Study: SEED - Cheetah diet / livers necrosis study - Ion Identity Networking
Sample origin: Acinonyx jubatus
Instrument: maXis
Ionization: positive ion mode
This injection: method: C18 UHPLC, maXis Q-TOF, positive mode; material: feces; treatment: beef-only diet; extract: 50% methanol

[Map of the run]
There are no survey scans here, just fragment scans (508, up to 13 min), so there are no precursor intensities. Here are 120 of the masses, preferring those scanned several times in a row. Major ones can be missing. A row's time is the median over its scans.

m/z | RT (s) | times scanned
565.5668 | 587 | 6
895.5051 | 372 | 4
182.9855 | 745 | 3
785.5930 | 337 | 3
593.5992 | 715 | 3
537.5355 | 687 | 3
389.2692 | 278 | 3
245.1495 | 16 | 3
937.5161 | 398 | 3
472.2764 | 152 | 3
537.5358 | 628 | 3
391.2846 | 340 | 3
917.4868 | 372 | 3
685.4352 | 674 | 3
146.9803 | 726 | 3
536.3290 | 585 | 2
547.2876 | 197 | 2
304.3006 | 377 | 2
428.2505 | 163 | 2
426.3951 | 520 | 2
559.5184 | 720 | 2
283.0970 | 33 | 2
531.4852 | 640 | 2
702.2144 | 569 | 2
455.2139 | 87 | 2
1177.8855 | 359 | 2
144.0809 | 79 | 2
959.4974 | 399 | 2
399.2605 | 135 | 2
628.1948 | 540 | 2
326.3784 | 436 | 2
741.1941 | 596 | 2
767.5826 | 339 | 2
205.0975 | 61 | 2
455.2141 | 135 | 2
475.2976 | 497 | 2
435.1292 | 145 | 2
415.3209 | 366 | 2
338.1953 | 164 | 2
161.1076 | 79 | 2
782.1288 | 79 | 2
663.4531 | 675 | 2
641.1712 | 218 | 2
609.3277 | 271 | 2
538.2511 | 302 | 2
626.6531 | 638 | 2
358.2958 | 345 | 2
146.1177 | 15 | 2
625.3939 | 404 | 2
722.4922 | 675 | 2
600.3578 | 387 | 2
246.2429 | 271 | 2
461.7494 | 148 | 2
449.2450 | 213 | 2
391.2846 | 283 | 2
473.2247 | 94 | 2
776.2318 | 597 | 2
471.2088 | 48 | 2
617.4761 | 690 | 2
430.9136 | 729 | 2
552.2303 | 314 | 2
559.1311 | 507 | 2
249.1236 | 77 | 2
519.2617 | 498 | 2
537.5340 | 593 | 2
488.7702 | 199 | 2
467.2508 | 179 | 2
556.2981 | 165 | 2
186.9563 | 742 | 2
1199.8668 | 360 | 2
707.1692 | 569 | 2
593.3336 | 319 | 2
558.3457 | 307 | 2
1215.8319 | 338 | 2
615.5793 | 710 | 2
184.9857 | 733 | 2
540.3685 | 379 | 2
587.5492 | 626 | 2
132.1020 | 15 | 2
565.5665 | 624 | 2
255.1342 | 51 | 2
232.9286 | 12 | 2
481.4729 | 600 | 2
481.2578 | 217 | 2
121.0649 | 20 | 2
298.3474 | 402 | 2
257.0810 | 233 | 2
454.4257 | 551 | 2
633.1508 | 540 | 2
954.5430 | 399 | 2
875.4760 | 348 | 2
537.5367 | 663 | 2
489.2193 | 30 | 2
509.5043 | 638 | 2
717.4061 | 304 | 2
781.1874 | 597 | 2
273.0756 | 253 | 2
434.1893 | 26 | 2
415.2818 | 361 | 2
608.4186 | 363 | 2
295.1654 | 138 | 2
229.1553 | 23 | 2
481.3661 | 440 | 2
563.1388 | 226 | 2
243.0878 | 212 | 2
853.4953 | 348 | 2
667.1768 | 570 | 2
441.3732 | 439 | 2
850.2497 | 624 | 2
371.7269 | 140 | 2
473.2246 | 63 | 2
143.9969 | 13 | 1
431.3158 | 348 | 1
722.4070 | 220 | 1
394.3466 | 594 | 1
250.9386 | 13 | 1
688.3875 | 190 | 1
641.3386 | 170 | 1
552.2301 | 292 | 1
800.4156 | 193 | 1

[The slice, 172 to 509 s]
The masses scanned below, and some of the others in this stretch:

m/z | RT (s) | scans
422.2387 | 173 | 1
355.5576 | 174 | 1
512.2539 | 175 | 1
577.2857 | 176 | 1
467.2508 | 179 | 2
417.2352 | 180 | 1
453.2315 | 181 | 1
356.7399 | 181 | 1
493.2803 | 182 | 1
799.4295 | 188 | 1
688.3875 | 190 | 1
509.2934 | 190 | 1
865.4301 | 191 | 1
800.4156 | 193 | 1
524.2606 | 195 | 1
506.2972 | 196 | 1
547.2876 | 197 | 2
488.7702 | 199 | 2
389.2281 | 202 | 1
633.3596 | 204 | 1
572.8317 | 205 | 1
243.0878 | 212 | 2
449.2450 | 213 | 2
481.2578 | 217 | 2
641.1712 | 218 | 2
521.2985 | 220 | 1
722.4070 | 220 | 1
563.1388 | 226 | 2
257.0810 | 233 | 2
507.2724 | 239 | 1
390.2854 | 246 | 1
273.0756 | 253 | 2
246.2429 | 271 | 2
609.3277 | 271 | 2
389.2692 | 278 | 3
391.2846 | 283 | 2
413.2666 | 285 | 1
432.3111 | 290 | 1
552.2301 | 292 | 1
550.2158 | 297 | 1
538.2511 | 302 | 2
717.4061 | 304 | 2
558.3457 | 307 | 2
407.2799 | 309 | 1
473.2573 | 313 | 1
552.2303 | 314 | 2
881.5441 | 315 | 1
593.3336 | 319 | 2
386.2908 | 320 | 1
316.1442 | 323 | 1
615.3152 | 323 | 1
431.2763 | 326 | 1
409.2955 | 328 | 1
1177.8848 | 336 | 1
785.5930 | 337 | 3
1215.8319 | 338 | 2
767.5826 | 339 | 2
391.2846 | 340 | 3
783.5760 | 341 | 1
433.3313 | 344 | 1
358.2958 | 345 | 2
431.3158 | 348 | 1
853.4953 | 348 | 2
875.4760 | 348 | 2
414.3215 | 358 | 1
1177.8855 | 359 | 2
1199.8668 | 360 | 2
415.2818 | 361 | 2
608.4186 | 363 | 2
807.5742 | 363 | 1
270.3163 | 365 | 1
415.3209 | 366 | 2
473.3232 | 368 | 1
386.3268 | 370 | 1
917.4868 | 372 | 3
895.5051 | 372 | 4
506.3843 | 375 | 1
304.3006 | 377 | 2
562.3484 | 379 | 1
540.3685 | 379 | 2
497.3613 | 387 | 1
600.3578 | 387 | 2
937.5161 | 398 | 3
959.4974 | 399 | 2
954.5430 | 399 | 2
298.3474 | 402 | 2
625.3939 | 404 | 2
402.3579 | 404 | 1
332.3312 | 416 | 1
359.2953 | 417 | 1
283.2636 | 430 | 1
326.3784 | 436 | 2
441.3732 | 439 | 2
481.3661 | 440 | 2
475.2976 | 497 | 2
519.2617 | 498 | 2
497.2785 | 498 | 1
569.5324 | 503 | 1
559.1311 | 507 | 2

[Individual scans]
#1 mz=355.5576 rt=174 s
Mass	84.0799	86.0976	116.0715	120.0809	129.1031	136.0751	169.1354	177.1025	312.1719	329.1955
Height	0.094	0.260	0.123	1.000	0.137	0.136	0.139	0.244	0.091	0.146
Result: By mass alone: 120.0809 C8H10N+. Commonly read as 120.0809 (phenylalanine immonium), though other structures fit.

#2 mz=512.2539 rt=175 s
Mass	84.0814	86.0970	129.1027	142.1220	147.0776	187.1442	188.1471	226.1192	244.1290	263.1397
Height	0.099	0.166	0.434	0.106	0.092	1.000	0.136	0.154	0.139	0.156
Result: By mass alone: 129.1027 C6H13N2O+, 86.0970 C5H12N+, 84.0814 C5H10N+. Commonly read as 86.0970 (leucine or isoleucine immonium), though other structures fit. Tentative formulas, best first: C23H38N5O6S+ 0.10.

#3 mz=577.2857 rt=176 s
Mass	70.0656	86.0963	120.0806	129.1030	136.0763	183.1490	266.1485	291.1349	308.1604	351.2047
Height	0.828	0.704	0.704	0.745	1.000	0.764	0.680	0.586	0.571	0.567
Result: By mass alone: 136.0763 C8H10NO+, 129.1030 C6H13N2O+, 120.0806 C8H10N+, 86.0963 C5H12N+, 70.0656 C4H8N+. Commonly read as 136.0763 (tyrosine immonium), 120.0806 (phenylalanine immonium), 86.0963 (leucine or isoleucine immonium), though other structures fit.

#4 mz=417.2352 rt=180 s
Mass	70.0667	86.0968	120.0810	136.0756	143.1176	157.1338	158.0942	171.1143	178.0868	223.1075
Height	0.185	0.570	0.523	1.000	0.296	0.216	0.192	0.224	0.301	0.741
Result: Best ion formula, uncertain: C18H33N4O7+. The call may need more than this one scan.
Fragment ions: 223.1075 C11H15N2O3+ | 178.0868 C10H12NO2+ | 157.1338 C8H17N2O+ | 143.1176 C7H15N2O+ | 136.0756 C8H10NO+ | 120.0810 C8H10N+ | 86.0968 C5H12N+

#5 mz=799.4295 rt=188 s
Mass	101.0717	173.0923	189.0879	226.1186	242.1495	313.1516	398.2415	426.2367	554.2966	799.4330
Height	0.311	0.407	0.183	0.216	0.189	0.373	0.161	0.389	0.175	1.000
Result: By mass alone: 173.0923 C7H13N2O3+, 101.0717 C4H9N2O+.

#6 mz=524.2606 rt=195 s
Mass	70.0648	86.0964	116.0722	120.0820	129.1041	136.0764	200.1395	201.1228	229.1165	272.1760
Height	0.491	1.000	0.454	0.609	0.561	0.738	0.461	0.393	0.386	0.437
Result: By mass alone: 136.0764 C8H10NO+, 86.0964 C5H12N+, 70.0648 C4H8N+. Commonly read as 136.0764 (tyrosine immonium), 86.0964 (leucine or isoleucine immonium), 70.0648 (proline immonium), though other structures fit.

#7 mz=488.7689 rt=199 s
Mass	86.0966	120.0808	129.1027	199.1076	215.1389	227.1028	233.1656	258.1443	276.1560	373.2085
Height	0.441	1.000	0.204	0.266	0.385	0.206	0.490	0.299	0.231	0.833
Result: By mass alone: 129.1027 C6H13N2O+, 120.0808 C8H10N+, 86.0966 C5H12N+. Commonly read as 120.0808 (phenylalanine immonium), 86.0966 (leucine or isoleucine immonium), though other structures fit.

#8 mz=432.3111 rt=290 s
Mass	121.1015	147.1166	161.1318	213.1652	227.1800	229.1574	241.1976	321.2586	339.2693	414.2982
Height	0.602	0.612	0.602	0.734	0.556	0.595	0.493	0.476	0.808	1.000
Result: Ion formula C26H42NO4+; adduct and structure open.

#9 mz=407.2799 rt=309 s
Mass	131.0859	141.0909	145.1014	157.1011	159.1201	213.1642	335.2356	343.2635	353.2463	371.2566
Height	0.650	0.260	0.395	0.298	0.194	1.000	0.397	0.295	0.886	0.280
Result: Likely formula C24H38O5 ([M+H]+, ion C24H39O5+). Likely class: Steroids and steroid derivatives.
Ranked candidates for C24H38O5 [M+H]+: CC(CCC(=O)O)C1CCC2C3C(=CC(O)C12C)C1(C)CCC(O)CC1CC3O (0.10) | 3alpha,12beta-Dihydroxy-11-oxo-5beta-cholan-24-oic Acid, CC(CCC(=O)O)C1CCC2C3CCC4CC(O)CCC4(C)C3C(=O)C(O)C12C (0.06) | CC(CCC(=O)O)C1CCC2C3C(O)CC4CC(O)CCC4(C)C3C(=O)CC12C (0.03) | none of these (0.81)
Fragment ions: 343.2635 C23H35O2+ (CH2O2 + H2O lost) | 213.1642 C16H21+ | 157.1011 C12H13+ | 145.1014 C11H13+ | 141.0909 C8H13O2+ | 131.0859 C10H11+

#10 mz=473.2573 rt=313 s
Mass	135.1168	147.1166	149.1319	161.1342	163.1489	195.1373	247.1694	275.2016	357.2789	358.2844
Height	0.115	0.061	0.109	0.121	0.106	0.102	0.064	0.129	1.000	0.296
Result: Ion formula C24H41O7S+; adduct and structure open.

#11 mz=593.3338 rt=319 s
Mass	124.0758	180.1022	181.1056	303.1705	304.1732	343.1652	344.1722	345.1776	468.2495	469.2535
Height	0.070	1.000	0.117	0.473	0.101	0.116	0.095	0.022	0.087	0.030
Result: Tentatively Urobilinogen, CCC1=C(C)C(Cc2[nH]c(Cc3[nH]c(CC4NC(=O)C(C)=C4CC)c(C)c3CCC(=O)O)c(CCC(=O)O)c2C)NC1=O (C33H44N4O6, [M+H]+). Likely class: Tetrapyrroles and derivatives.
Ranked candidates for C33H44N4O6 [M+H]+: Urobilinogen, CCC1=C(C)C(Cc2[nH]c(Cc3[nH]c(CC4NC(=O)C(C)=C4CC)c(C)c3CCC(=O)O)c(CCC(=O)O)c2C)NC1=O (0.65) | CCC1=C(C)C(Cc2[nH]c(Cc3[nH]c(CC4NC(=O)C(CC)=C4C)c(C)c3CCC(=O)O)c(CCC(=O)O)c2C)NC1=O (0.06) | none of these (0.29)
Fragment ions: 468.2495 C26H34N3O5+ | 343.1652 C19H23N2O4+ | 303.1705 C17H23N2O3+ | 180.1022 C10H14NO2+ | 124.0758 C7H10NO+

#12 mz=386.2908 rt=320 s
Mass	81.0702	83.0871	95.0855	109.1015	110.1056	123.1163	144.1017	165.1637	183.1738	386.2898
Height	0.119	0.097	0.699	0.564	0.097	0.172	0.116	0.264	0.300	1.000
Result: Likely formula C21H39NO5 ([M+H]+, ion C21H40NO5+).
Fragment ions: 386.2898 C21H40NO5+ precursor | 183.1738 C12H23O+ | 165.1637 C12H21+ | 144.1017 C7H14NO2+ | 123.1163 C9H15+ | 109.1015 C8H13+ | 95.0855 C7H11+ | 81.0702 C6H9+

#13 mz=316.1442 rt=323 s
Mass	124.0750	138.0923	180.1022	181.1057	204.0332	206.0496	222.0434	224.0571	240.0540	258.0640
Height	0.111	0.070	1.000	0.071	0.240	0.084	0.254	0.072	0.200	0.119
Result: Likely calcium adduct ion: CaC13H26NO5+.

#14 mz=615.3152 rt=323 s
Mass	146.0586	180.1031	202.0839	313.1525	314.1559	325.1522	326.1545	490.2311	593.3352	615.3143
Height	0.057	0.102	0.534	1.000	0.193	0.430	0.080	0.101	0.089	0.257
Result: Elutes with scan 11, and together they fit one molecule, C33H44N4O6, as [M+H]+ there and [M+Na]+ here. Tentatively Urobilinogen, CCC1=C(C)C(Cc2[nH]c(Cc3[nH]c(CC4NC(=O)C(C)=C4CC)c(C)c3CCC(=O)O)c(CCC(=O)O)c2C)NC1=O (C33H44N4O6, [M+Na]+). Likely class: Tetrapyrroles and derivatives.
Ranked candidates for C33H44N4O6 [M+Na]+: Urobilinogen, CCC1=C(C)C(Cc2[nH]c(Cc3[nH]c(CC4NC(=O)C(C)=C4CC)c(C)c3CCC(=O)O)c(CCC(=O)O)c2C)NC1=O (0.55) | CCC1=C(C)C(Cc2[nH]c(Cc3[nH]c(CC4NC(=O)C(CC)=C4C)c(C)c3CCC(=O)O)c(CCC(=O)O)c2C)NC1=O (0.16) | none of these (0.29)
Fragment ions: 615.3143 C33H44N4NaO6+ precursor | 490.2311 C26H33N3NaO5+ | 313.1525 C16H22N2NaO3+ | 202.0839 C10H13NNaO2+ | 180.1031 C10H14NO2+ | 146.0586 C7H9NNaO+

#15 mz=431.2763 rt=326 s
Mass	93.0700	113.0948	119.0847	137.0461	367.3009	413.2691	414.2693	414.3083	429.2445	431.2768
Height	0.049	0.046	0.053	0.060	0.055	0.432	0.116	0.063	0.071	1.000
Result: Best ion formula, uncertain: C24H40NaO5+. A better scan would help confirm this.

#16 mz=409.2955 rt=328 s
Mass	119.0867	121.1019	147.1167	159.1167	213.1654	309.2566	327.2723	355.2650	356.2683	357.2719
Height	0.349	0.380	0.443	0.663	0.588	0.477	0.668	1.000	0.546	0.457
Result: Likely formula C24H40O5 ([M+H]+, ion C24H41O5+).

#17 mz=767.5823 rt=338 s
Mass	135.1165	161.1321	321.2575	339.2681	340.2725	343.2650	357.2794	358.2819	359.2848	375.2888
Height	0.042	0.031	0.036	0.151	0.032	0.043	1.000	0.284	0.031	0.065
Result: Likely formula C48H78O7 ([M+H]+, ion C48H79O7+). Likely class: Steroids and steroid derivatives.
Ranked candidates for C48H78O7 [M+H]+: CC(CCC(=O)OC1CCC2(C)C(C1)CC(O)C1C2CCC2(C)C(C(C)CCC(=O)O)CCC12)C1CCC2C3C(O)CC4CC(O)CCC4(C)C3CCC12C (0.12) | CC(CCC(=O)OC1CCC2(C)C(CCC3C2CC(O)C2(C)C(C(C)CCC(=O)O)CCC32)C1)C1CCC2C3CCC4CC(O)CCC4(C)C3CC(O)C12C (0.08) | CC(CCC(=O)O)C1CCC2C3C(O)CC4CC(OC(=O)CCC(C)C5CCC6C7CCC8CC(O)CCC8(C)C7CC(O)C56C)CCC4(C)C3CCC12C (0.03) | CC(CCC(=O)OC1CCC2(C)C(C1)CC(O)C1C2CCC2(C)C(C(C)CCC(=O)O)CCC12)C1CCC2C3CC(O)C4CC(O)CCC4(C)C3CCC12C (0.03) | CC(CCC(=O)OC1CC2CC(O)CCC2(C)C2CCC3(C)C(C(C)CCC(=O)O)CCC3C12)C1CCC2C3C(O)CC4CC(O)CCC4(C)C3CCC12C (0.03) | none of these (0.71)
Fragment ions: 375.2888 C24H39O3+ | 357.2794 C24H37O2+ | 339.2681 C24H35O+ | 135.1165 C10H15+

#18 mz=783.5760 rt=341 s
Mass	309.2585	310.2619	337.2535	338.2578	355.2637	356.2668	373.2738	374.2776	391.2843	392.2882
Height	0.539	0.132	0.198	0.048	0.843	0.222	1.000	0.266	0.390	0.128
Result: Tentatively CC(CCC(=O)O)C1CCC2C3C(O)CC4CC(OC(=O)CCC(C)C5CCC6C7C(O)CC8CC(O)CCC8(C)C7CC(O)C56C)CCC4(C)C3CCC12C or a related isomer (C48H78O8, [M+H]+). A better scan would help confirm this.
Ranked candidates for C48H78O8 [M+H]+: CC(CCC(=O)O)C1CCC2C3C(O)CC4CC(OC(=O)CCC(C)C5CCC6C7C(O)CC8CC(O)CCC8(C)C7CC(O)C56C)CCC4(C)C3CCC12C (0.27) | CC(CCC(=O)OC1CCC2(C)C(C1)CC(O)C1C2CC(O)C2(C)C(C(C)CCC(=O)O)CCC12)C1CCC2C3CCC4CC(O)CCC4(C)C3CC(O)C12C (0.07) | CC(CCC(=O)OC1CCC2(C)C(C1)CC(O)C1C2CC(O)C2(C)C(C(C)CCC(=O)O)CCC12)C1CCC2C3C(O)CC4CC(O)CCC4(C)C3CCC12C (0.05) | none of these (0.61)
Fragment ions: 391.2843 C24H39O4+ | 373.2738 C24H37O3+ | 355.2637 C24H35O2+ | 337.2535 C24H33O+ | 309.2585 C23H33+

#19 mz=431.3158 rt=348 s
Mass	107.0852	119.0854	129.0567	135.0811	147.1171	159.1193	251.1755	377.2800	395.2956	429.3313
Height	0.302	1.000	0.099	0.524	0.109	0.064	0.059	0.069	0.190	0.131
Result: Likely formula C27H42O4 ([M+H]+, ion C27H43O4+).
Fragment ions: 395.2956 C27H39O2+ (2 H2O lost) | 147.1171 C11H15+ | 135.0811 C9H11O+ | 119.0854 C9H11+ | 107.0852 C8H11+

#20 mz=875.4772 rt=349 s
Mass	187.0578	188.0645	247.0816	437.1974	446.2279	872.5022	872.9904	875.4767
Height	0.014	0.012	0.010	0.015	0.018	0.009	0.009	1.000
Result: Best ion formula, uncertain: C45H72NaO15+. A better scan would help confirm this.
Fragment ions: 875.4767 C45H72NaO15+ precursor | 446.2279 C23H35NaO7+• | 437.1974 C26H29O6+ | 247.0816 C10H15O7+ | 187.0578 C6H12NaO5+

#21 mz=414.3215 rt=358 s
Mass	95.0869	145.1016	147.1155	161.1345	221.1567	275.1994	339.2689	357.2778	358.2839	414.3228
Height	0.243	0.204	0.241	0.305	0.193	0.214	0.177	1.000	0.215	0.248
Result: Ion formula C23H44NO5+; adduct and structure open. A better scan would help confirm this. Much of the strong signal is not assigned to this ion.

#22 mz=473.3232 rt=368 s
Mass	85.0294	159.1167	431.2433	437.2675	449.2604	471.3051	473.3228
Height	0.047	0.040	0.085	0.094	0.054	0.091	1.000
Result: Best ion formula, uncertain: C27H46NaO5+. A better scan would help confirm this.

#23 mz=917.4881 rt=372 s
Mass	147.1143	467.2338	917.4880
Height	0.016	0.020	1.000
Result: Best ion formula, uncertain: C47H74NaO16+. A better scan would help confirm this.

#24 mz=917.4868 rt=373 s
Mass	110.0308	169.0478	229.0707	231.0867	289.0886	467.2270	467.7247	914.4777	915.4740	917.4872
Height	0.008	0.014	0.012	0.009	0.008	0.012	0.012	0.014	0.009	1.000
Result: Best ion formula, uncertain: C47H74NaO16+. A better scan would help confirm this.

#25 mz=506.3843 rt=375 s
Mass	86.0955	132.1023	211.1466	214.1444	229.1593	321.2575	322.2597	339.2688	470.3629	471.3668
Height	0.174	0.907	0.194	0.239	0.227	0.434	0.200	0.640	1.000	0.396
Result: [M+H]+ of C30H51NO5; probably leucinodeoxycholic acid, CC(C)CC(NC(=O)CCC(C)C1CCC2C3CCC4CC(O)CCC4(C)C3CC(O)C12C)C(=O)O or a near isomer. Likely class: Steroids and steroid derivatives.
Fragment ions: 470.3629 C30H48NO3+ (2 H2O lost) | 229.1593 C16H21O+ | 214.1444 C11H20NO3+ | 132.1023 C6H14NO2+

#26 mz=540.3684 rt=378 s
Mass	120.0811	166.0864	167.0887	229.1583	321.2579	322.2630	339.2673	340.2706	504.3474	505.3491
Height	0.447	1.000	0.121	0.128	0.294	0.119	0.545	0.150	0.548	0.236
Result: Phe-DCA, C33H49NO5, [M+H]+, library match (level 2). SMILES CC(CCC(=O)NC(Cc1ccccc1)C(=O)O)C1CCC2C3CCC4CC(O)CCC4(C)C3CC(O)C12C Could also be Phenylalanine conjugated chenodeoxycholic acid (CC(CCC(=O)NC(Cc1ccccc1)C(=O)O)C1CCC2C3C(O)CC4CC(O)CCC4(C)C3CCC12C).
Fragment ions: 504.3474 C33H46NO3+ (2 H2O lost) | 321.2579 C24H33+ | 229.1583 C16H21O+ | 166.0864 C9H12NO2+ | 120.0811 C8H10N+

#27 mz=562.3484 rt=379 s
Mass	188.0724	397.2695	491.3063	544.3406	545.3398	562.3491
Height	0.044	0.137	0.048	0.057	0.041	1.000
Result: Appears at about the same time as scan 26, and the two masses fit one molecule, C33H49NO5, as [M+H]+ there and [M+Na]+ here. That would make the ion C33H49NNaO5+.

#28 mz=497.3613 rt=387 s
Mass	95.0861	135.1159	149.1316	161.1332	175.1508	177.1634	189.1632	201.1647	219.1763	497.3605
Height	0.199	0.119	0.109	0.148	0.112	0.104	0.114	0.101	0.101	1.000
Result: Best ion formula, uncertain: C30H50NaO4+.
Fragment ions: 497.3605 C30H50NaO4+ precursor | 201.1647 C15H21+ | 189.1632 C14H21+ | 177.1634 C13H21+ | 161.1332 C12H17+ | 95.0861 C7H11+

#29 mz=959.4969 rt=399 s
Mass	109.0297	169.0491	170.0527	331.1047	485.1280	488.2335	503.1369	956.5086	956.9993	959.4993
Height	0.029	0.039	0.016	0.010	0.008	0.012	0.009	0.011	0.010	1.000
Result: Best ion formula, uncertain: C49H76NaO17+. A better scan would help confirm this.

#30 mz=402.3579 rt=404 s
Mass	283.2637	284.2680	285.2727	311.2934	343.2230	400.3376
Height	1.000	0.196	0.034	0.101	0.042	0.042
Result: Tentatively 2-hexadecanoyloxyethyl-bis(2-hydroxyethyl)-methylazanium, CCCCCCCCCCCCCCCC(=O)OCC[N+](C)(CCO)CCO or a related isomer (C23H48NO4, [M]+).
Fragment ions: 283.2637 C18H35O2+

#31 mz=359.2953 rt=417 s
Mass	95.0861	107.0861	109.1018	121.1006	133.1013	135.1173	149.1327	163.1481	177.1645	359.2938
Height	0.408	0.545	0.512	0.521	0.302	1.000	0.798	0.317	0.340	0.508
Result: Tentatively Lithocholic acid, CC(CCC(=O)O)C1CCC2C3CCC4CC(O)CCC4(C)C3CCC12C (C24H40O3, [M+H-H2O]+). Likely class: Steroids and steroid derivatives.
Ranked candidates for C24H40O3 [M+H-H2O]+: Lithocholic acid, CC(CCC(=O)O)C1CCC2C3CCC4CC(O)CCC4(C)C3CCC12C (0.60) | CC(CCC(=O)O)C1CCC2C3CCC4CCCC(O)C4(C)C3CCC12C (0.04) | 7alpha-Hydroxy-5beta-cholan-24-oic Acid, CC(CCC(=O)O)C1CCC2C3C(O)CC4CCCCC4(C)C3CCC12C (0.03) | none of these (0.33)
Fragment ions: 359.2938 C24H39O2+ precursor | 177.1645 C13H21+ | 163.1481 C12H19+ | 149.1327 C11H17+ | 135.1173 C10H15+ | 133.1013 C10H13+ | 121.1006 C9H13+ | 109.1018 C8H13+ | 107.0861 C8H11+ | 95.0861 C7H11+

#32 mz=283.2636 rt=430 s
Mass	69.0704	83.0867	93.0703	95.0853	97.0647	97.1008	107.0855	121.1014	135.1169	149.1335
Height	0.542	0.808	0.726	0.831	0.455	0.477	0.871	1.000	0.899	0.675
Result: Likely formula C18H34O2 ([M+H]+, ion C18H35O2+). Likely class: Fatty Acyls.
Fragment ions: 149.1335 C11H17+ | 135.1169 C10H15+ | 121.1014 C9H13+ | 107.0855 C8H11+ | 97.1008 C7H13+ | 97.0647 C6H9O+ | 95.0853 C7H11+ | 93.0703 C7H9+ | 69.0704 C5H9+

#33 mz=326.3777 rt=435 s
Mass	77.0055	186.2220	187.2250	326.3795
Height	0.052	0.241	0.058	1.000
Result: Tentatively Didecyl-dimethylammonium, CCCCCCCCCC[N+](C)(C)CCCCCCCCCC or a related isomer (C22H48N, [M]+). Likely class: Organonitrogen compounds.
Fragment ions: 326.3795 C22H48N+ precursor | 186.2220 C12H28N+

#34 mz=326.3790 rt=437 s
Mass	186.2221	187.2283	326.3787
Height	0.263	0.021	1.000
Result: Tentatively Didecyl-dimethylammonium, CCCCCCCCCC[N+](C)(C)CCCCCCCCCC or a related isomer (C22H48N, [M]+). Likely class: Organonitrogen compounds. A better scan would help confirm this.
Fragment ions: 326.3787 C22H48N+ precursor | 186.2221 C12H28N+

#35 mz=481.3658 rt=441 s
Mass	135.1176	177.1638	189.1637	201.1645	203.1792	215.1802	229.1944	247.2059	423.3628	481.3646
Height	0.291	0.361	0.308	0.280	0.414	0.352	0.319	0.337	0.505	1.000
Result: Likely formula C30H50O3 ([M+Na]+, ion C30H50NaO3+).
Fragment ions: 481.3646 C30H50NaO3+ precursor | 423.3628 C30H47O+ | 247.2059 C17H27O+ | 229.1944 C17H25+ | 215.1802 C16H23+ | 203.1792 C15H23+ | 201.1645 C15H21+ | 189.1637 C14H21+ | 177.1638 C13H21+ | 135.1176 C10H15+

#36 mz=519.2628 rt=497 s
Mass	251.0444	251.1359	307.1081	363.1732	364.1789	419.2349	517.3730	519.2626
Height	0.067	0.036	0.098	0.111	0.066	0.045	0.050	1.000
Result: Best ion formula, uncertain: C32H36N2NaO3+. Another ion of the same compound would help confirm this.
Fragment ions: 519.2626 C32H36N2NaO3+ precursor | 364.1789 C22H24N2O3+• | 363.1732 C25H24NaO+ | 307.1081 C18H15N2O3+

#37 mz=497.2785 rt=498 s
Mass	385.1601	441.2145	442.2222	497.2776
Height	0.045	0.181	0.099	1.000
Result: Best ion formula, uncertain: C28H43NaO4P+. Another ion of the same compound would help confirm this.

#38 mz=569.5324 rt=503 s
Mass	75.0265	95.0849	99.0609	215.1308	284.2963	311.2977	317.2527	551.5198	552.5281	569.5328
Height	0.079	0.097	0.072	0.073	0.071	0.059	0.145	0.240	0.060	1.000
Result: Likely inorganic or metal-containing ion. A better scan would help confirm this.

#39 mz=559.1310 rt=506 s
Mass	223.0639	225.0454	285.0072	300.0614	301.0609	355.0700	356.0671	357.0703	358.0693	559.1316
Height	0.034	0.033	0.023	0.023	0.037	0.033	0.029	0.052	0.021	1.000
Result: Likely siloxane background ion. A better scan would help confirm this.

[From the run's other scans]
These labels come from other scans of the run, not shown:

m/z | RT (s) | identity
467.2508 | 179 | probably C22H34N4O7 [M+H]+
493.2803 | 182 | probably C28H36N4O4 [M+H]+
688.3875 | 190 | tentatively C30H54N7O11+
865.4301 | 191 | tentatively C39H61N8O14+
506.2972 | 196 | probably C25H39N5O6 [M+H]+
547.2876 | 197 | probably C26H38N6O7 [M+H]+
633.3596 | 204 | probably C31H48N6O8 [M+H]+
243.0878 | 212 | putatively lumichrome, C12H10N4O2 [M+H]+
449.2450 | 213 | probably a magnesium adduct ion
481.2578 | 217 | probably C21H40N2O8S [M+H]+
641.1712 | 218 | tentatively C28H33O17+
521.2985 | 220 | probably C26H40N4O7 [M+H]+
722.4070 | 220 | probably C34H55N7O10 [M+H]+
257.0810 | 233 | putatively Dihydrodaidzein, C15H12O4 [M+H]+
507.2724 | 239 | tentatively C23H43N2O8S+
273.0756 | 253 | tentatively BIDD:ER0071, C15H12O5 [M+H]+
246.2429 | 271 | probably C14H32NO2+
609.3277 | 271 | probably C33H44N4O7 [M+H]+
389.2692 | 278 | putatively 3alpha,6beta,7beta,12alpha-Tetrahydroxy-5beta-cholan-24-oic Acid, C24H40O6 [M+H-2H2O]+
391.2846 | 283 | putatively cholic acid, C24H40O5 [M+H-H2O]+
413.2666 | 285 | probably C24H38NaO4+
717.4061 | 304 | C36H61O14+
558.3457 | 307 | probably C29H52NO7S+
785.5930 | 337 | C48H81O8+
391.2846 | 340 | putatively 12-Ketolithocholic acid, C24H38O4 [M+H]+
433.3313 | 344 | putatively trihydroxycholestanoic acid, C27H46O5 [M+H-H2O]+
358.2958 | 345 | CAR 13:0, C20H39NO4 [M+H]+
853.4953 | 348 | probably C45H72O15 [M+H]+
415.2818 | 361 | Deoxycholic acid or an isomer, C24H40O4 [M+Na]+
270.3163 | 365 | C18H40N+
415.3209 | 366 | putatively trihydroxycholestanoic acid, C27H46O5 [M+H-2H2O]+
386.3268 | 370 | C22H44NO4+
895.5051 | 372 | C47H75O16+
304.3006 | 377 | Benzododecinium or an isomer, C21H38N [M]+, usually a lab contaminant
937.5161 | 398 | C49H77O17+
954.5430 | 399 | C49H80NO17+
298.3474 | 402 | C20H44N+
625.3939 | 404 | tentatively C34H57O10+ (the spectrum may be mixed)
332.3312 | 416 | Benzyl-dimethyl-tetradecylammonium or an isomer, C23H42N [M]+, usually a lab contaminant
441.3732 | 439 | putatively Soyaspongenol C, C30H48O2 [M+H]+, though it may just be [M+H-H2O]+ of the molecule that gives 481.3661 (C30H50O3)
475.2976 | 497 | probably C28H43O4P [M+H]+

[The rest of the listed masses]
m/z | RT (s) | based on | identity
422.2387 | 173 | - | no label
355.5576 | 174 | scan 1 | no label
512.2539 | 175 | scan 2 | no label
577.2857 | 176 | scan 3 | no label
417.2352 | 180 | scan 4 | tentatively C18H33N4O7+
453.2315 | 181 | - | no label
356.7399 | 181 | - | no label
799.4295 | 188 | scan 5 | no label
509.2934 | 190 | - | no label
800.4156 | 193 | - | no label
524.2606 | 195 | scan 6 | no label
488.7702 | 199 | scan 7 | no label
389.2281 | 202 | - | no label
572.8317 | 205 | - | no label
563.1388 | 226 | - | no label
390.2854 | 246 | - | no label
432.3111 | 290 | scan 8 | probably C26H42NO4+
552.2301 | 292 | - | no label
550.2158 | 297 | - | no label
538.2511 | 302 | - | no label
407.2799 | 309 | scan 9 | probably C24H38O5 [M+H]+
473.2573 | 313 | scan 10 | probably C24H41O7S+
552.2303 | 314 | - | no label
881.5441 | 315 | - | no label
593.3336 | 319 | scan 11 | tentatively Urobilinogen, C33H44N4O6 [M+H]+
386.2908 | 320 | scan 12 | probably C21H39NO5 [M+H]+
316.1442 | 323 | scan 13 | probably a calcium adduct ion
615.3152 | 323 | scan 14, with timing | probably [M+Na]+ of the molecule that gives 593.3336 (tentatively Urobilinogen)
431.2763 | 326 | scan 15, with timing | probably [M+Na]+ of the molecule that gives 409.2955 (C24H40O5)
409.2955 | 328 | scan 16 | probably C24H40O5 [M+H]+
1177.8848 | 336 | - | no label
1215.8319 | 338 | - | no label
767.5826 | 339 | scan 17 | probably C48H78O7 [M+H]+
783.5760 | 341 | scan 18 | tentatively CC(CCC(=O)O)C1CCC2C3C(O)CC4CC(OC(=O)CCC(C)C5CCC6C7C(O)CC8CC(O)CCC8(C)C7CC(O)C56C)CCC4(C)C3CCC12C or an isomer, C48H78O8 [M+H]+
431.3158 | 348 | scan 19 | probably C27H42O4 [M+H]+
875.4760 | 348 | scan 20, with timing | probably [M+Na]+ of the molecule that gives 853.4953 (C45H72O15)
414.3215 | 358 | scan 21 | probably C23H44NO5+ (the spectrum may be mixed)
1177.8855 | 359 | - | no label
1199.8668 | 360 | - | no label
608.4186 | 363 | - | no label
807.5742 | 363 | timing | probably [2M+Na]+ of the molecule that gives 415.2818 (Deoxycholic acid or an isomer)
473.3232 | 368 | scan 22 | tentatively C27H46NaO5+
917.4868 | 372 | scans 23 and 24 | tentatively C47H74NaO16+
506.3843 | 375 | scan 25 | likely leucinodeoxycholic acid or an isomer, C30H51NO5 [M+H]+
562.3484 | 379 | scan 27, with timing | probably [M+Na]+ of the molecule that gives 540.3685 (putatively Phe-DCA or an isomer)
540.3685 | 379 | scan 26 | putatively Phe-DCA or an isomer, C33H49NO5 [M+H]+
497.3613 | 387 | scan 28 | tentatively C30H50NaO4+
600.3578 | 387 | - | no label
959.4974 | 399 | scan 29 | tentatively C49H76NaO17+
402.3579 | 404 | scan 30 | tentatively 2-hexadecanoyloxyethyl-bis(2-hydroxyethyl)-methylazanium or an isomer, C23H48NO4 [M]+, usually a lab contaminant
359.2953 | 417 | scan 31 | tentatively Lithocholic acid, C24H40O3 [M+H-H2O]+
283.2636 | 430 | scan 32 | probably C18H34O2 [M+H]+
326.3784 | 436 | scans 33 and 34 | tentatively Didecyl-dimethylammonium or an isomer, C22H48N [M]+, usually a lab contaminant
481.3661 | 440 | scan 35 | probably C30H50O3 [M+Na]+
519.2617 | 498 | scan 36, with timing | tentatively C32H36N2NaO3+, though it may just be [M+2Na-H]+ of the molecule that gives 475.2976 (C28H43O4P)
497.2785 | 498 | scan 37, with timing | probably [M+Na]+ of the molecule that gives 475.2976 (C28H43O4P)
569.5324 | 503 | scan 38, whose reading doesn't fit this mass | no label
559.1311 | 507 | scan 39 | probably a siloxane background ion

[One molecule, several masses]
- At 319 s, 2 masses probably come from one molecule, tentatively Urobilinogen (C33H44N4O6): 593.3336 [M+H]+ and 615.3152 [M+Na]+.
- At 328 s, 2 masses probably come from one molecule, C24H40O5: 409.2955 [M+H]+ and 431.2763 [M+Na]+.
- At 348 s, 2 masses probably come from one molecule, C45H72O15: 853.4953 [M+H]+ and 875.4760 [M+Na]+.
- At 361 s, 2 masses probably come from one molecule, Deoxycholic acid or an isomer (C24H40O4): 415.2818 [M+Na]+ and 807.5742 [2M+Na]+.
- At 379 s, 2 masses probably come from one molecule, putatively Phe-DCA or an isomer (C33H49NO5): 540.3685 [M+H]+ and 562.3484 [M+Na]+.
- At 497 s, 2 masses probably come from one molecule, C28H43O4P: 475.2976 [M+H]+ and 497.2785 [M+Na]+.